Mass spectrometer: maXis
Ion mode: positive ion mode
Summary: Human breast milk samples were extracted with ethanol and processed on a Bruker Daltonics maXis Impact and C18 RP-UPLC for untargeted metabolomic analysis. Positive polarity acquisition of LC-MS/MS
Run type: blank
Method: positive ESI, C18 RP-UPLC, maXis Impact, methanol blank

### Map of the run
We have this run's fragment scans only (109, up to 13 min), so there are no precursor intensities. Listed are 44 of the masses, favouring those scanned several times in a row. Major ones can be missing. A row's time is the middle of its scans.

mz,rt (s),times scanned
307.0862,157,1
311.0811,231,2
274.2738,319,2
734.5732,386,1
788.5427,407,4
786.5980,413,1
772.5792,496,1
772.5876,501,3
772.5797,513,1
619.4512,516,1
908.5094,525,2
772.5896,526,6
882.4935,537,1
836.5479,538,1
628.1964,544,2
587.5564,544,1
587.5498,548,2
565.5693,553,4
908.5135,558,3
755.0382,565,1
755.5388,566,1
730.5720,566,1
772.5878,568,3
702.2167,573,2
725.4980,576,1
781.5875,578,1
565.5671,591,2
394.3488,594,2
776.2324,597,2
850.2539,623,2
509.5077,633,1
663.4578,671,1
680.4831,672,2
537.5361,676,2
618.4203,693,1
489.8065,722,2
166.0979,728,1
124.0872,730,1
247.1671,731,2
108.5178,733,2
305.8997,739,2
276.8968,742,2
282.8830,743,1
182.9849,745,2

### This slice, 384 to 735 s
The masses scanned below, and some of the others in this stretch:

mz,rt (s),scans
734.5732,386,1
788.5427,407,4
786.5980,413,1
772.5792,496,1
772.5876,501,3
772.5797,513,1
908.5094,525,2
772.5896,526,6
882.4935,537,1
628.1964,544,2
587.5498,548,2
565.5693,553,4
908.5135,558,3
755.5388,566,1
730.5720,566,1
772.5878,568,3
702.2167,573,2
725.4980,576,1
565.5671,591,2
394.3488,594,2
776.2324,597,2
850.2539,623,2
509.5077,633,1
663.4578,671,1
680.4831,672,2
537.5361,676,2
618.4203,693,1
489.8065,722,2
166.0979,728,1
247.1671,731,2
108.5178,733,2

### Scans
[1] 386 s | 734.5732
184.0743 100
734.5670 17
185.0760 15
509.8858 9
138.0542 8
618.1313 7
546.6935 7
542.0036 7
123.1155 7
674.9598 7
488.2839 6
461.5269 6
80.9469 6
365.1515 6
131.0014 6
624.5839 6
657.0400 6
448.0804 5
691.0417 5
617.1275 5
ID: phosphatidylcholine; PC 32:0; C40H80NO8P; [M+H]+. Only the total of carbons and double bonds is known.
Peak assignments:
  138.0542 C7H8NO2+
  184.0743 C5H15NO4P+
  734.5670 C40H81NO8P+ (precursor)

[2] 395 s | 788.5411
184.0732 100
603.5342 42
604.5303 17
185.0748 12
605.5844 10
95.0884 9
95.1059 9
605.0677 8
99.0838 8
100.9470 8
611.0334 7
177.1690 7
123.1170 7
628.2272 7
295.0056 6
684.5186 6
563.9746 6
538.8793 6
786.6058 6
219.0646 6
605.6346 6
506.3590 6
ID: phosphatidylserine; PS 36:2; C42H78NO10P; [M+H]+. Only the total of carbons and double bonds is known.
Peak assignments:
  123.1170 C9H15+
  219.0646 C12H11O4+
  506.3590 C26H53NO6P+
  603.5342 C39H71O4+
  604.5303 C38H70NO4+
  605.5844 C40H77O3+

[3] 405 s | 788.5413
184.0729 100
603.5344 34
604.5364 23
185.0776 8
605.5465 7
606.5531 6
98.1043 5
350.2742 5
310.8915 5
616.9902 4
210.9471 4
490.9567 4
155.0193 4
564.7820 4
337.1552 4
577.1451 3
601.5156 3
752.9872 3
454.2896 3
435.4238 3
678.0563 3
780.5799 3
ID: phosphatidylserine; PS 36:2; C42H78NO10P; [M+H]+.
Peak assignments:
  603.5344 C39H71O4+

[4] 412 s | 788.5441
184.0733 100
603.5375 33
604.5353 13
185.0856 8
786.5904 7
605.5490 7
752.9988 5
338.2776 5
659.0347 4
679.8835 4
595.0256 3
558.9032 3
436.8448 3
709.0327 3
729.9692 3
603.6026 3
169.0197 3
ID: [M+H]+ of PS 36:2, C42H78NO10P (rule-based lipid annotation). Sum composition; the individual chains are not resolved.
Peak assignments:
  603.5375 C39H71O4+
  605.5490 C39H73O4+

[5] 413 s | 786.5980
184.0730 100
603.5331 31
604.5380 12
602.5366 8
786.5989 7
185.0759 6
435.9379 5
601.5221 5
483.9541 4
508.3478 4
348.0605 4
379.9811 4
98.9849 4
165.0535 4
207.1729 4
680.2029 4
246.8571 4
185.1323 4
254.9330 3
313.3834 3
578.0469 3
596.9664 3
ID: phosphatidylcholine; PC 36:2; C44H84NO8P; [M+H]+.
Peak assignments:
  184.0730 C5H15NO4P+
  603.5331 C39H71O4+
  786.5989 C44H85NO8P+ (precursor)

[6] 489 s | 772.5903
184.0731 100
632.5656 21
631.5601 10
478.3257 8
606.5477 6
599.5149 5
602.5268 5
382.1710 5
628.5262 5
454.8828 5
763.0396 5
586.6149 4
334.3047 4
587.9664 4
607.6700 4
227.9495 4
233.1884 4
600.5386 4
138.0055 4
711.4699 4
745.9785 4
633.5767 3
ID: Lipid PE 38:2 (C43H82NO8P, [M+H]+); chains and positions are not fixed.
Peak assignments:
  184.0731 C5H15NO4P+
  599.5149 C36H72O4P+
  606.5477 C38H72NO4+

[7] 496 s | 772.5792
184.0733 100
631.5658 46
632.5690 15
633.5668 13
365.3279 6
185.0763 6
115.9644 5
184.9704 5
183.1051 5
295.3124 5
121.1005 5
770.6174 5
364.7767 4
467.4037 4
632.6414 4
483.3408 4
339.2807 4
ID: The ion is C43H83NO8P+. Likely class: Glycerophospholipids.
Peak assignments:
  121.1005 C9H13+
  184.0733 C5H15NO4P+
  631.5658 C41H75O4+

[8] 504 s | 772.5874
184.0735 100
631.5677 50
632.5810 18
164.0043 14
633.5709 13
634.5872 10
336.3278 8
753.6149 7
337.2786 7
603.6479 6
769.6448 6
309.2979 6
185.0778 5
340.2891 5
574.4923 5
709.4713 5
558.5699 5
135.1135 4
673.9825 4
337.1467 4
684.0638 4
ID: The ion is C43H83NO8P+.
Peak assignments:
  184.0735 C5H15NO4P+
  336.3278 C22H42NO+
  631.5677 C41H75O4+

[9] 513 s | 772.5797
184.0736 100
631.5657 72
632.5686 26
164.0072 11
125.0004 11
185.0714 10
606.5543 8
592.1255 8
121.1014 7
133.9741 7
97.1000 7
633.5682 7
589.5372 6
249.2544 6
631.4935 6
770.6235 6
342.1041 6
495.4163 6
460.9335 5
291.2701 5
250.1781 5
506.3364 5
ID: The ion is C43H83NO8P+. Likely class: Glycerophospholipids.
Peak assignments:
  121.1014 C9H13+
  125.0004 C2H6O4P+
  184.0736 C5H15NO4P+
  495.4163 C27H60O5P+
  631.5657 C41H75O4+

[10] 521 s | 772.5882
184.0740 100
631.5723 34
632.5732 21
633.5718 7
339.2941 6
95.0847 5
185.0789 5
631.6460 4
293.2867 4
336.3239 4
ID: The ion is C43H83NO8P+. Likely class: Glycerophospholipids.
Peak assignments:
  95.0847 C7H11+
  184.0740 C5H15NO4P+
  632.5732 C37H79NO4P+

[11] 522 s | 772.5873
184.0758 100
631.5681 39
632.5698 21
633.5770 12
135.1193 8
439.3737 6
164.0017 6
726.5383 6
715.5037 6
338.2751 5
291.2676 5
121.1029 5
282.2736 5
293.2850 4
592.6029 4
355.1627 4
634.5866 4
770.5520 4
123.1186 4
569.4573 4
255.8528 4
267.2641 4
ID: The ion is C43H83NO8P+. Likely class: Glycerophospholipids.
Peak assignments:
  184.0758 C12H10NO+
  291.2676 C20H35O+
  293.2850 C20H37O+
  592.6029 C39H78NO2+
  631.5681 C41H75O4+

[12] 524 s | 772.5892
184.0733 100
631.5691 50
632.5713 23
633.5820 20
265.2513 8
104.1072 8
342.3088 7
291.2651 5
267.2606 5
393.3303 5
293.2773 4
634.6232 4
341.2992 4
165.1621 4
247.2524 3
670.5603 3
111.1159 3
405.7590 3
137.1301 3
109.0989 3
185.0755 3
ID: The ion is C43H83NO8P+. Likely class: Glycerophospholipids.
Peak assignments:
  104.1072 C5H14NO+
  184.0733 C5H15NO4P+
  265.2513 C18H33O+
  631.5691 C41H75O4+
  633.5820 C41H77O4+

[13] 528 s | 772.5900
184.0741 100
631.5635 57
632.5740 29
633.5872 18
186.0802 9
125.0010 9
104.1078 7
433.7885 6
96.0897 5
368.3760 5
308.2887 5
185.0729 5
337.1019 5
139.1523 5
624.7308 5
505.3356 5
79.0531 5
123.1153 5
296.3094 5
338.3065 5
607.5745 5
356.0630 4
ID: The ion is C43H83NO8P+. Likely class: Glycerophospholipids.
Peak assignments:
  104.1078 C5H14NO+
  184.0741 C5H15NO4P+
  338.3065 C21H40NO2+
  631.5635 C41H75O4+
  632.5740 C37H79NO4P+

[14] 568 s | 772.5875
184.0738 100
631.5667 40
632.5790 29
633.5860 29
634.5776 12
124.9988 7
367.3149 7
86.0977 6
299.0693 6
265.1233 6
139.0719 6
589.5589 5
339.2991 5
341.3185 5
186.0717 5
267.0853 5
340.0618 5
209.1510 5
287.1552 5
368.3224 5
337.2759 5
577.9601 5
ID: The ion is C43H83NO8P+. Likely class: Glycerophospholipids.
Peak assignments:
  124.9988 C2H6O4P+
  184.0738 C5H15NO4P+
  265.1233 C18H17O2+
  341.3185 C25H41+
  631.5667 C41H75O4+
  634.5776 C40H76NO4+

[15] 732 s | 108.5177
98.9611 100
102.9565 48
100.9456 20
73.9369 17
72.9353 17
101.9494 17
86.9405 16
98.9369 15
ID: Likely inorganic or metal-containing ion.

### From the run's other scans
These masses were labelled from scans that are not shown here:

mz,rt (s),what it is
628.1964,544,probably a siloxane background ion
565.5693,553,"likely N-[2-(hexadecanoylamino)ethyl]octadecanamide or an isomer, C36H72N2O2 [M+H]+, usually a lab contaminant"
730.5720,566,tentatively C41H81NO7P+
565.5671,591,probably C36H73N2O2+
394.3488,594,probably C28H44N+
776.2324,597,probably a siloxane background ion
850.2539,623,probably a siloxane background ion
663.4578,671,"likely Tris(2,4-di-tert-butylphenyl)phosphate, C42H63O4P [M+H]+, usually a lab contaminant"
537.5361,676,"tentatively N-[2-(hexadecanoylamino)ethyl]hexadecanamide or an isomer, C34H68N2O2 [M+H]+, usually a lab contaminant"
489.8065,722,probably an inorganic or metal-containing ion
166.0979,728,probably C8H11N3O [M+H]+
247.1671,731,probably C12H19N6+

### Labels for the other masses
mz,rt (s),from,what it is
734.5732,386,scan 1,"PC 32:0, C40H80NO8P [M+H]+"
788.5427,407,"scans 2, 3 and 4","PS 36:2, C42H78NO10P [M+H]+"
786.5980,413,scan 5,"PC 36:2, C44H84NO8P [M+H]+"
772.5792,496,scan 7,C43H83NO8P+
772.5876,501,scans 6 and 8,"PE 38:2, C43H82NO8P [M+H]+"
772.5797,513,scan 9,C43H83NO8P+
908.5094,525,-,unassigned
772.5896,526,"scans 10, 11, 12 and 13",C43H83NO8P+
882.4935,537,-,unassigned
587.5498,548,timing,"probably [M+Na]+ of the molecule that gives 565.5693 (likely N-[2-(hexadecanoylamino)ethyl]octadecanamide or an isomer), usually a lab contaminant"
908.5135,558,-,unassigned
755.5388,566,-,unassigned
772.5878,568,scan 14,C43H83NO8P+
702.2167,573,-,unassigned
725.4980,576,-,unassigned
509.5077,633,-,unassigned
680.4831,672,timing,"probably [M+NH4]+ of the molecule that gives 663.4578 (likely Tris(2,4-di-tert-butylphenyl)phosphate), usually a lab contaminant"
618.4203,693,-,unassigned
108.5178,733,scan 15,probably an inorganic or metal-containing ion

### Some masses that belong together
- At 553 s, 2 masses probably come from one molecule, likely N-[2-(hexadecanoylamino)ethyl]octadecanamide or an isomer (C36H72N2O2), usually a lab contaminant: 565.5693 [M+H]+ and 587.5498 [M+Na]+.
- At 671 s, 2 masses probably come from one molecule, likely Tris(2,4-di-tert-butylphenyl)phosphate (C42H63O4P), usually a lab contaminant: 663.4578 [M+H]+ and 680.4831 [M+NH4]+.